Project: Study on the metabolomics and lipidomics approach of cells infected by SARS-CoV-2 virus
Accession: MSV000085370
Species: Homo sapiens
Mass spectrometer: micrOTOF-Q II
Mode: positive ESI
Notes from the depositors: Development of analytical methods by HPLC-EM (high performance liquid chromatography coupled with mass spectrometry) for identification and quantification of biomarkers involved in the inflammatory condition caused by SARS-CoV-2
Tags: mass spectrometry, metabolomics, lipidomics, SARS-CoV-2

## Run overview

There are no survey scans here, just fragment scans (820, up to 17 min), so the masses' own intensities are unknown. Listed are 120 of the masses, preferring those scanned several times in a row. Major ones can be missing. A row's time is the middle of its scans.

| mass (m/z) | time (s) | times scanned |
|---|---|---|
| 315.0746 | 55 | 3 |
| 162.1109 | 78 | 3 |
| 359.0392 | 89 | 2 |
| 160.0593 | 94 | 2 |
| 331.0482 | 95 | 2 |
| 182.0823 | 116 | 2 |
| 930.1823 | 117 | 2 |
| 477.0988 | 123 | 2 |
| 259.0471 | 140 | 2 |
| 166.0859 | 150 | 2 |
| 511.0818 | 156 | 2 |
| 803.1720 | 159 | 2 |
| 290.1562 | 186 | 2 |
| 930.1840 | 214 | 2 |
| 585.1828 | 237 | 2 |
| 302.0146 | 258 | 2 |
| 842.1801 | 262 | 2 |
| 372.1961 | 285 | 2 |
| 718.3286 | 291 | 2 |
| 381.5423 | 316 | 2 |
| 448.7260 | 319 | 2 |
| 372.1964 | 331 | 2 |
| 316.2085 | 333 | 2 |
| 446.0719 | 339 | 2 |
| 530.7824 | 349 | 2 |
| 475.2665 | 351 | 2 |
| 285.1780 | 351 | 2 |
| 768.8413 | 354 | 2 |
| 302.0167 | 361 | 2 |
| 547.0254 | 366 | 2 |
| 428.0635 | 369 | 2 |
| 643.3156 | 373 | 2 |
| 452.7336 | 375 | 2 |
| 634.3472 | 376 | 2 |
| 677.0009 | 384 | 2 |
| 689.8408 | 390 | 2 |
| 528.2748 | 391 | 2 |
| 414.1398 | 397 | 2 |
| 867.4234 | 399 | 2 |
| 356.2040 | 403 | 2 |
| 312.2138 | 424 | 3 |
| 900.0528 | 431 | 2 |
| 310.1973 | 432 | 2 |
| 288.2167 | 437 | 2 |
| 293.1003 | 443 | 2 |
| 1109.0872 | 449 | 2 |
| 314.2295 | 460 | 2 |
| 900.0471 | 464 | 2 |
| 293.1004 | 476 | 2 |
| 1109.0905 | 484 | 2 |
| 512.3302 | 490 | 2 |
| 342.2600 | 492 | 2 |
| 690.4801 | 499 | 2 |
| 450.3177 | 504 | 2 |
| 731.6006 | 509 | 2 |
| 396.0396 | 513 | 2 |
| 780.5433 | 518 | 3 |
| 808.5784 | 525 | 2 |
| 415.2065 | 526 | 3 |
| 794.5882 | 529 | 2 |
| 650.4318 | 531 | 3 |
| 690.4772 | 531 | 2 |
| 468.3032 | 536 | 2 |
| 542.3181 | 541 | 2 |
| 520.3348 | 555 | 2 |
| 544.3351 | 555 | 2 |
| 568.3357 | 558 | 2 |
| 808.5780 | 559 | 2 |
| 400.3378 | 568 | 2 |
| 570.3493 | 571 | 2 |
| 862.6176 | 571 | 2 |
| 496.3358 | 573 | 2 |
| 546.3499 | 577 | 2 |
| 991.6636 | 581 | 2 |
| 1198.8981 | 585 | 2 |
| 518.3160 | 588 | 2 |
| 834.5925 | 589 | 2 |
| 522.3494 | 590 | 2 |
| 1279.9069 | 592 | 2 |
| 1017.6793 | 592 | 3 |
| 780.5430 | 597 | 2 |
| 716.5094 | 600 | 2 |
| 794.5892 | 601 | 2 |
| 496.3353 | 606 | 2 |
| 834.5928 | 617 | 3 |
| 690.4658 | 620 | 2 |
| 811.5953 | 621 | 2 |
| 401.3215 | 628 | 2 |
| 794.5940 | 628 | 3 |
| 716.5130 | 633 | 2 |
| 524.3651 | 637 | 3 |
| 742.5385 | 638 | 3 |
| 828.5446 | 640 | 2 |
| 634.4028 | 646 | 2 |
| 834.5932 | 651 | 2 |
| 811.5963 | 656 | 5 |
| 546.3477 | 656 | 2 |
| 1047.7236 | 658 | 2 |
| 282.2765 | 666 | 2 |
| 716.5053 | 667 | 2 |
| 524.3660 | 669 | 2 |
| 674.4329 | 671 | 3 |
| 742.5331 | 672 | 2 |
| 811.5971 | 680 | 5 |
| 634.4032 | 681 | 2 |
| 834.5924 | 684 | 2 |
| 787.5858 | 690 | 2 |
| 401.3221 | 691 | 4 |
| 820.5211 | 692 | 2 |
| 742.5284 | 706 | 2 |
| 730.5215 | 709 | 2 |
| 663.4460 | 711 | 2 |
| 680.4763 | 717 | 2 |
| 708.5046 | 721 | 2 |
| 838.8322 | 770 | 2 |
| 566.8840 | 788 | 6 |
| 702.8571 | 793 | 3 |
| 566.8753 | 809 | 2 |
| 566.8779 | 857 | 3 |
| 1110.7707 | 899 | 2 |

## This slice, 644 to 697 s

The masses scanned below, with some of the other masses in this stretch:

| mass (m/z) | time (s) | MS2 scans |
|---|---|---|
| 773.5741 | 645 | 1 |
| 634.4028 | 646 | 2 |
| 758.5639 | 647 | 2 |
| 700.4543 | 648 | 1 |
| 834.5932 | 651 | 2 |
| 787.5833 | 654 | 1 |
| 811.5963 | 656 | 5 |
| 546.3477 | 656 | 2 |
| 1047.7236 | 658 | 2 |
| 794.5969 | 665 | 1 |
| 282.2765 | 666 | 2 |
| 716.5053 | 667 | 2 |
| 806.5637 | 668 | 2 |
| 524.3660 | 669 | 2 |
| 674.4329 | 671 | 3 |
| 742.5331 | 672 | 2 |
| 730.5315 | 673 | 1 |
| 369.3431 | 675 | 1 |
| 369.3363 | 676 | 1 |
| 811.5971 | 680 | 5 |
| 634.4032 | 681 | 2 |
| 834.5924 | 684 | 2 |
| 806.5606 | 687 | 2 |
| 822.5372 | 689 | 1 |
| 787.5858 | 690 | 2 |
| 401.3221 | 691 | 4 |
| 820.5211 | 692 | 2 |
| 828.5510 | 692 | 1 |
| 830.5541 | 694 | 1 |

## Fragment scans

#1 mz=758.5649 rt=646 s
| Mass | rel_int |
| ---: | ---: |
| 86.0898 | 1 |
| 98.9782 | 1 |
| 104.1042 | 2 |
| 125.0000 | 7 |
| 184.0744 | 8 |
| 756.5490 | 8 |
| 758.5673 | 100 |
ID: Ion formula C42H81NO8P+; adduct and structure open. Class: Glycerophospholipids.
Peak formulas, by exact mass:
  125.0000 C2H6O4P+
  758.5673 C42H81NO8P+ precursor

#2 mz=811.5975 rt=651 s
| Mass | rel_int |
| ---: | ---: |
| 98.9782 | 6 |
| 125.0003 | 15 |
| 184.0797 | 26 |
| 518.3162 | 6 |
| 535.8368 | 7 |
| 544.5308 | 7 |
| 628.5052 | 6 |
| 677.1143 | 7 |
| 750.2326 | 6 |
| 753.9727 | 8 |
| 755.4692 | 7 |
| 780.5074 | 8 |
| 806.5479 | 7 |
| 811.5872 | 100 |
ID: Best ion formula, uncertain: C46H85NO8P+. The selected precursor is its M+1 isotope peak.

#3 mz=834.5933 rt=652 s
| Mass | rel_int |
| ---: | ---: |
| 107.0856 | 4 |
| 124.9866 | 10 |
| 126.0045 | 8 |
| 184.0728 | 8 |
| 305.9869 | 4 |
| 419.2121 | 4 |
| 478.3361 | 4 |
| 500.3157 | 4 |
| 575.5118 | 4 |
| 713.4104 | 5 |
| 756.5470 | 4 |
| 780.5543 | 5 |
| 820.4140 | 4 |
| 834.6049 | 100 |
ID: Lipid: PC 40:6 (C48H84NO8P, [M+H]+). Only the total of carbons and double bonds is known.
Peak formulas, by exact mass:
  107.0856 C8H11+
  184.0728 C5H15NO4P+
  756.5470 C42H79NO8P+ (C6H6 lost)
  834.6049 C48H85NO8P+ precursor

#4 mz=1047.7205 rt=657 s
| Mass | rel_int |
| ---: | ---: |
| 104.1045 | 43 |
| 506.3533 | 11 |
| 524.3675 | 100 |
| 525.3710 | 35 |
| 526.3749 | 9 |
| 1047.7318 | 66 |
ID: Ion formula C52H109N2O14P2+; adduct and structure open. Some main peaks are unassigned, so the spectrum may be mixed.

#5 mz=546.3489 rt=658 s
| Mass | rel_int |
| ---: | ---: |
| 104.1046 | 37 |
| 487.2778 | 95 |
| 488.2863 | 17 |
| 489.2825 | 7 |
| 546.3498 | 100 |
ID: Tentatively the lipid LPC 18:0 (C26H54NO7P, [M+Na]+).
Peak formulas, by exact mass:
  487.2778 C23H45NaO7P+ (C3H9N lost)
  546.3498 C26H54NNaO7P+ precursor

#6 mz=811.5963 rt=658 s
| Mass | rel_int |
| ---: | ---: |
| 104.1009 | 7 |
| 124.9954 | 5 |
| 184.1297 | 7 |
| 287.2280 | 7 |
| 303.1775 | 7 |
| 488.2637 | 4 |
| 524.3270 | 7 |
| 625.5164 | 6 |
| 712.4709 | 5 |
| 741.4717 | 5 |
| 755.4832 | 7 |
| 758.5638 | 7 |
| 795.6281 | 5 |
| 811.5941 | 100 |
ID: Best ion formula, uncertain: C46H85NO8P+. The selected precursor is its M+1 isotope peak.

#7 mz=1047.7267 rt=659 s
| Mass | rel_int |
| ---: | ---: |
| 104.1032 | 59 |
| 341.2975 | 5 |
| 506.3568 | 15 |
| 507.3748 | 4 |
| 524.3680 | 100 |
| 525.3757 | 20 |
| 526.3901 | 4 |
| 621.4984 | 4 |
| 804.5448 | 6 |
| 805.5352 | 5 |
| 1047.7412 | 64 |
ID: Elutes with scan 5, and the two masses fit one molecule, C26H54NO7P, as [M+Na]+ there and [2M+H]+ here. So this ion is probably C52H109N2O14P2+.

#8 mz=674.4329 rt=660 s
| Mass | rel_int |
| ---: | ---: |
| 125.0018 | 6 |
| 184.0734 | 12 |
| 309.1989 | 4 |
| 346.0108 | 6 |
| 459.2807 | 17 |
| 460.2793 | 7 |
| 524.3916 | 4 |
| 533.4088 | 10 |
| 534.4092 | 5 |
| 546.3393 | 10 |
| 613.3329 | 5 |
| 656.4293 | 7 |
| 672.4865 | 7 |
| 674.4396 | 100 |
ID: Best ion formula, uncertain: C35H65NO9P+. This scan alone may not settle the call.

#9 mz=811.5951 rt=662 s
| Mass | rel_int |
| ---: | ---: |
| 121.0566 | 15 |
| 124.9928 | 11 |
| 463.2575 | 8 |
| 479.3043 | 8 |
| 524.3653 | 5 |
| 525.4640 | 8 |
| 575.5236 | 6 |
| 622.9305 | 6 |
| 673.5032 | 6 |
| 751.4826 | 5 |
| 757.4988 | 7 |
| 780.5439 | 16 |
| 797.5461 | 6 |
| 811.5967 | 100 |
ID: Best ion formula, uncertain: C46H85NO8P+. The selected precursor is its M+1 isotope peak.

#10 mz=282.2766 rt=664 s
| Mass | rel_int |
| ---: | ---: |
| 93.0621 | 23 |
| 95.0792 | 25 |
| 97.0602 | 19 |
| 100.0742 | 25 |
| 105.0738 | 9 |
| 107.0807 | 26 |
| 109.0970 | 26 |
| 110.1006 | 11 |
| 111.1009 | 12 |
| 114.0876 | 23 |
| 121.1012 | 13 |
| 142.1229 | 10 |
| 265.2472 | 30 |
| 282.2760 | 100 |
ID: Best ion formula, uncertain: C18H36NO+.

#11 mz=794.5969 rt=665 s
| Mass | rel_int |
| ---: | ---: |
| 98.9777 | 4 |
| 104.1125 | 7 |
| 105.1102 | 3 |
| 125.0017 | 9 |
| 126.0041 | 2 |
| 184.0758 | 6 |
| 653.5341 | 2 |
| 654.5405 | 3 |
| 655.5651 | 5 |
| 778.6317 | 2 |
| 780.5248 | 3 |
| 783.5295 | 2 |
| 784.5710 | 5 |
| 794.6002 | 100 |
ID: Probably PC O-38:4;O, C46H86NO8P, as [M+H-H2O]+.

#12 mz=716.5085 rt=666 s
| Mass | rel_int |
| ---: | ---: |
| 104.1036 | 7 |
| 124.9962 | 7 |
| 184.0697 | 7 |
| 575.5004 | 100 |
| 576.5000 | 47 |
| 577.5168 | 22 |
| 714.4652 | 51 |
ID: Best ion formula, uncertain: C35H74NO13+. This spectrum alone may not be enough to confirm it.

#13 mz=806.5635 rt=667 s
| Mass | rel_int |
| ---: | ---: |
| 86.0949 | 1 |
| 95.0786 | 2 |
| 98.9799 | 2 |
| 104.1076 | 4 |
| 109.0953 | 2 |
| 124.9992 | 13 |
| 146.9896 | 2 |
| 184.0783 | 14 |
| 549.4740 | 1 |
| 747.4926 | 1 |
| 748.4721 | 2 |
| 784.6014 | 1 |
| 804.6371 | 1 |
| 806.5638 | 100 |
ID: Ion formula C46H81NO8P+; adduct and structure open. This scan alone may not settle the call.

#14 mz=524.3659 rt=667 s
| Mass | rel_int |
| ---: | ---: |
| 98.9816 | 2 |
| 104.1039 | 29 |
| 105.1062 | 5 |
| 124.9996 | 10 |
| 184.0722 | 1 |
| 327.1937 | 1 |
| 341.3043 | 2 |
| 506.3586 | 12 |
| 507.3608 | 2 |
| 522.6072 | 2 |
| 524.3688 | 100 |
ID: Ion formula C26H55NO7P+; adduct and structure open.

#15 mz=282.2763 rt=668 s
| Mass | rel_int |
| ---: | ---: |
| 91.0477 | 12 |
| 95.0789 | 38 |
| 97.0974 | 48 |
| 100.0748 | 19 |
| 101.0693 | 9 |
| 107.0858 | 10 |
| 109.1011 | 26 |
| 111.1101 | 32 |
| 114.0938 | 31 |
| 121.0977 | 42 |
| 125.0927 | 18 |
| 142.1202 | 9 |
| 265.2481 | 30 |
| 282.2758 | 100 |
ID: C18H36NO+; most likely C18H35NO as [M+H]+. No structure assigned. Some main peaks are unassigned, so the spectrum may be mixed.

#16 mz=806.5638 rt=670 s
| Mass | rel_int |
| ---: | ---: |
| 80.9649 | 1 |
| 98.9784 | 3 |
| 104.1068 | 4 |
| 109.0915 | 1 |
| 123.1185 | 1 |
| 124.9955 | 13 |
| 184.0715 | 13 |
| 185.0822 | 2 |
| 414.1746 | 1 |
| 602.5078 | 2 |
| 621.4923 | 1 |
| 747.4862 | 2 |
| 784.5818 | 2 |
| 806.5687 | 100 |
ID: Ion formula C46H81NO8P+; adduct and structure open.

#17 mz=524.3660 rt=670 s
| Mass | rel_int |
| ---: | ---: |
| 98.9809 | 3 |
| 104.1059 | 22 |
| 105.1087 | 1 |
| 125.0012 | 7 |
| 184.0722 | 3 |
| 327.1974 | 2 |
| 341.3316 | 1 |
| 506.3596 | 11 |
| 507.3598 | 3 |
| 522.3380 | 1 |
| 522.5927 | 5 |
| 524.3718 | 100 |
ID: Ion formula C26H55NO7P+; adduct and structure open. Class: Glycerophospholipids.
Peak formulas, by exact mass:
  104.1059 C5H14NO+
  184.0722 C5H15NO4P+
  506.3596 C26H53NO6P+ (H2O lost)
  524.3718 C26H55NO7P+ precursor

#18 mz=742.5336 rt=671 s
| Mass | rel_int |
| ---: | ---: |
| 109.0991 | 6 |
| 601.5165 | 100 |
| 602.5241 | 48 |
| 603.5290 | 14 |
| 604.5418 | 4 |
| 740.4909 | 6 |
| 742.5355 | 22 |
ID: Fragments are those of a phosphatidylethanolamine. Mass fits PE 36:3, C41H76NO8P, as [M+H]+.
Peak formulas, by exact mass:
  601.5165 C39H69O4+
  602.5241 C35H73NO4P+
  742.5355 C41H77NO8P+ precursor

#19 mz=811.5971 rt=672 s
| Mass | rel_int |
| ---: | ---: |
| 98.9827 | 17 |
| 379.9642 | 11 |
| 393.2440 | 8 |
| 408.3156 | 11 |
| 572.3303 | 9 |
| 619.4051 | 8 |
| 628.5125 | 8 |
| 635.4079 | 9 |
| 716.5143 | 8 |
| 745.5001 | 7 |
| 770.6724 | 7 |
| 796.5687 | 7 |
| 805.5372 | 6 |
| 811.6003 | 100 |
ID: Best ion formula, uncertain: C46H85NO8P+. The selected precursor is its M+1 isotope peak.

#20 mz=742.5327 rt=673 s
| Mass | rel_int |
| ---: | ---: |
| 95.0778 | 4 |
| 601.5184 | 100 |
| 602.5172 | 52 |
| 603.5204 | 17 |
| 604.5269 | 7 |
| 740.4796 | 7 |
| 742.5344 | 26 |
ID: phosphatidylethanolamine; PE 36:3; C41H76NO8P; [M+H]+.
Peak formulas, by exact mass:
  601.5184 C39H69O4+
  604.5269 C38H70NO4+
  742.5344 C41H77NO8P+ precursor

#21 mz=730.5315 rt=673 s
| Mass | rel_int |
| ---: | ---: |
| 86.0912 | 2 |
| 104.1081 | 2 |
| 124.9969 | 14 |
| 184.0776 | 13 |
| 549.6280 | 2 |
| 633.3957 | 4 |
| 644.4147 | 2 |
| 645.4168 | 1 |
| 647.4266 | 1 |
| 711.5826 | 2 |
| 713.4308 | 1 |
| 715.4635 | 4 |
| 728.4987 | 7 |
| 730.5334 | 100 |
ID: Ion formula C40H77NO8P+; adduct and structure open.

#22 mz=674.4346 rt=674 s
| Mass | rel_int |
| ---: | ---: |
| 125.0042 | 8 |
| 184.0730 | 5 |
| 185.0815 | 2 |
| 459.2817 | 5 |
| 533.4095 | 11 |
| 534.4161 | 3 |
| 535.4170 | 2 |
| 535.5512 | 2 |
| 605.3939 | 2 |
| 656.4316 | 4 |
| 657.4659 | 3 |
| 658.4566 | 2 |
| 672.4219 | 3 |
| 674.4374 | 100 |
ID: Best ion formula, uncertain: C35H65NO9P+.

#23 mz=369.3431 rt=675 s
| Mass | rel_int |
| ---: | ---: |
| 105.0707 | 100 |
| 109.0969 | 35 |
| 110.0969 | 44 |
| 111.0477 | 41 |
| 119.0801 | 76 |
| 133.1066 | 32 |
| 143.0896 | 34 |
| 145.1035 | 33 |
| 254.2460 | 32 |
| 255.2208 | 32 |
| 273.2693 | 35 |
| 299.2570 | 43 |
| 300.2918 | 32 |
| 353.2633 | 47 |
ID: By mass alone: 119.0801 C4H11N2O2+. No formula scored well. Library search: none.

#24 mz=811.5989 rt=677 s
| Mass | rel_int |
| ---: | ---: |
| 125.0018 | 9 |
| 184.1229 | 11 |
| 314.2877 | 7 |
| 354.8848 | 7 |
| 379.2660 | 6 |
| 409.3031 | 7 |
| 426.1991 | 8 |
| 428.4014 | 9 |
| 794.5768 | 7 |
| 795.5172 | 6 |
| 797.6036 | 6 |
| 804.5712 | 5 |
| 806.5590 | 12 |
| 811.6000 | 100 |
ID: Best ion formula, uncertain: C46H85NO8P+. The selected precursor is its M+1 isotope peak.

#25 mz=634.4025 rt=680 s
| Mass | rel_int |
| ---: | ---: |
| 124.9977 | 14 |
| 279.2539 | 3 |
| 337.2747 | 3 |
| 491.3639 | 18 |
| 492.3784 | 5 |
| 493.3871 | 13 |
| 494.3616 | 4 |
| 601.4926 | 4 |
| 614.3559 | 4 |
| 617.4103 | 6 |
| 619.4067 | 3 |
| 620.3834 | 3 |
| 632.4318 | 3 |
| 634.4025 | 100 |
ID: Best ion formula, uncertain: C32H61NO9P+.

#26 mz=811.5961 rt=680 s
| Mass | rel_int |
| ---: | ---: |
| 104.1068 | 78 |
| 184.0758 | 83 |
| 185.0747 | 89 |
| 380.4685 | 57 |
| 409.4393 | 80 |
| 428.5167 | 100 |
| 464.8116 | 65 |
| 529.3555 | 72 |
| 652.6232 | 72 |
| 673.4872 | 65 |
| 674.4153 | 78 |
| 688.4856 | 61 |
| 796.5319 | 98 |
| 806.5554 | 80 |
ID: By mass alone: 104.1068 C5H14NO+. No formula scored well. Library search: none.

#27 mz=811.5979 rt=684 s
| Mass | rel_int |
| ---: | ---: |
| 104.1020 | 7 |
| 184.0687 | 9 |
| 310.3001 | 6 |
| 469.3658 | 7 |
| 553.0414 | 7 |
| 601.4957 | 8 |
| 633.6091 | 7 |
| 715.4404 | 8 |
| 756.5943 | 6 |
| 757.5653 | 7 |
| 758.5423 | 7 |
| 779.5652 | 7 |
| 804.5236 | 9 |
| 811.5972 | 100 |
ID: Best ion formula, uncertain: C46H85NO8P+. The selected precursor is its M+1 isotope peak.

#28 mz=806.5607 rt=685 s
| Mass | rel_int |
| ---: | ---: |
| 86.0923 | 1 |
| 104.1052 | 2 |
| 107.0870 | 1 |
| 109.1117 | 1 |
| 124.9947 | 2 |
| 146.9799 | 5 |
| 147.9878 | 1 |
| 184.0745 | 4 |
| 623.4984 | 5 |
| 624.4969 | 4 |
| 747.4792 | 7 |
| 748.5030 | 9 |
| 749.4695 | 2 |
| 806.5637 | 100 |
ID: Probably PC 38:6, C46H80NO8P, as [M+H]+.

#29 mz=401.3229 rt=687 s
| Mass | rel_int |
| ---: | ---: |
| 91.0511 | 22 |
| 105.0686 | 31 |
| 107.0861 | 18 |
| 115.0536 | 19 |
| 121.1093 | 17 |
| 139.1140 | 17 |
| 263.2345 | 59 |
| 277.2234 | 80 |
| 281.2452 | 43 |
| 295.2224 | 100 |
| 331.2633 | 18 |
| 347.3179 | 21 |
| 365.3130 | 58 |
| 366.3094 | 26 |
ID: By mass alone: 115.0536 C9H7+, 105.0686 C8H9+. No formula scored well. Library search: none.

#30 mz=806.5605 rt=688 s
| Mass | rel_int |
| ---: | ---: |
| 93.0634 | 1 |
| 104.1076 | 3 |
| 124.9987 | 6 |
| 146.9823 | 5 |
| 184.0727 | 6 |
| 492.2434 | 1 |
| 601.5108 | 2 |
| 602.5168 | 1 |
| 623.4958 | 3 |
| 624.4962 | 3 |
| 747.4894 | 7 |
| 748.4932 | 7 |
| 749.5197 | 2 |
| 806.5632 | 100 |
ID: Best ion formula, uncertain: C46H81NO8P+. Class: Glycerophospholipids.
Peak formulas, by exact mass:
  124.9987 C2H6O4P+
  146.9823 C4H4O4P+
  184.0727 C5H15NO4P+
  747.4894 C43H72O8P+ (C3H9N lost)
  806.5632 C46H81NO8P+ precursor

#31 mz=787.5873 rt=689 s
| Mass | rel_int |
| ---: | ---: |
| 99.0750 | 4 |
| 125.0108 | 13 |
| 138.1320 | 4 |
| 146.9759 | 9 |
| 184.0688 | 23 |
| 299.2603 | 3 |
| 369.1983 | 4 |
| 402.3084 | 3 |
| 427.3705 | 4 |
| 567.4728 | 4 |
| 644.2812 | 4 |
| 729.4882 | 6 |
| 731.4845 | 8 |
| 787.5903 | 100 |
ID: Best ion formula, uncertain: C43H84N2O8P+.

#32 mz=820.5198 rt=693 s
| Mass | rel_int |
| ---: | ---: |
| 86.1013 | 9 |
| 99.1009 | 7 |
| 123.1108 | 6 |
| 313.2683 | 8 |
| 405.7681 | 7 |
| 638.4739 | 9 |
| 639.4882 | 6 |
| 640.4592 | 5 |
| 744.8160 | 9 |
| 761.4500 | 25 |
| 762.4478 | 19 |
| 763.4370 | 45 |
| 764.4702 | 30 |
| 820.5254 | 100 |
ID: Neutral losses: C3H9N to 761.4500, C6H12O6 to 640.4592. No formula scored well. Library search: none.

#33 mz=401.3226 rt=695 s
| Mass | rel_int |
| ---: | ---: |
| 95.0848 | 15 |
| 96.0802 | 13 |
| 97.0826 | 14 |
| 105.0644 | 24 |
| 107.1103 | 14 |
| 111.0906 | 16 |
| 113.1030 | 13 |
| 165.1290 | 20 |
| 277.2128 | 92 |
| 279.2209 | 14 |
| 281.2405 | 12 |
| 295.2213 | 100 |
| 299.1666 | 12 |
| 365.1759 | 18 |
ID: By mass alone: 111.0906 C6H11N2+, 105.0644 C3H9N2O2+, 96.0802 C6H10N+, 95.0848 C7H11+. No formula scored well. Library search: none.

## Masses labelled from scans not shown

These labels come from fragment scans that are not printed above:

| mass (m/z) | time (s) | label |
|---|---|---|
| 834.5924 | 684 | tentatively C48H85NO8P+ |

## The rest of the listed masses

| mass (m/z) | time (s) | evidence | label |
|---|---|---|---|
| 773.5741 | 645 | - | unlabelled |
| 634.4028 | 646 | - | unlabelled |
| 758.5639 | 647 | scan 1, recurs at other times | C42H81NO8P+ (perhaps background, or a peak's tail) |
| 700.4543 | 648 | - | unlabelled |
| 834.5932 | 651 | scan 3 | PC 40:6, C48H84NO8P [M+H]+ |
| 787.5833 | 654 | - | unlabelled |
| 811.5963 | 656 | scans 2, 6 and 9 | perhaps an isotope peak of C46H85NO8P+ |
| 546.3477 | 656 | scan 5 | tentatively LPC 18:0, C26H54NO7P [M+Na]+ |
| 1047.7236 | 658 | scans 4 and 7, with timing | probably [2M+H]+ of the molecule that gives 546.3477 (tentatively LPC 18:0) |
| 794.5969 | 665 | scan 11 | likely PC O-38:4;O, C46H86NO8P [M+H-H2O]+ |
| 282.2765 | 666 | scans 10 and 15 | probably C18H35NO [M+H]+ (the spectrum may be mixed) |
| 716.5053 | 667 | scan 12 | tentatively C35H74NO13+ |
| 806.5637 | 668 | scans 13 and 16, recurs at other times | probably C46H81NO8P+ (perhaps background, or a peak's tail) |
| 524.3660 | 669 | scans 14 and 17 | probably C26H55NO7P+ |
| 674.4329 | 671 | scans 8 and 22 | tentatively C35H65NO9P+ |
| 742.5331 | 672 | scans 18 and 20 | PE 36:3, C41H76NO8P [M+H]+ |
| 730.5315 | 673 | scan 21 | probably C40H77NO8P+ |
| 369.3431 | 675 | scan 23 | unlabelled |
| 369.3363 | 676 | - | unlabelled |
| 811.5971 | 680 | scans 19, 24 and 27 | perhaps an isotope peak of C46H85NO8P+ |
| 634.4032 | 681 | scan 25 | tentatively C32H61NO9P+ |
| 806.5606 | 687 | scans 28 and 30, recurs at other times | likely PC 38:6, C46H80NO8P [M+H]+ (perhaps background, or a peak's tail) |
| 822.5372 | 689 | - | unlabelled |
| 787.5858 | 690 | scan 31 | tentatively C43H84N2O8P+ |
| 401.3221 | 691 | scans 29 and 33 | unlabelled |
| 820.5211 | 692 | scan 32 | unlabelled |
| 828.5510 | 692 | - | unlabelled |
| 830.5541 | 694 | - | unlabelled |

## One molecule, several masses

- At 656 s, 2 masses probably come from one molecule, tentatively LPC 18:0 (C26H54NO7P): 546.3477 [M+Na]+ and 1047.7236 [2M+H]+.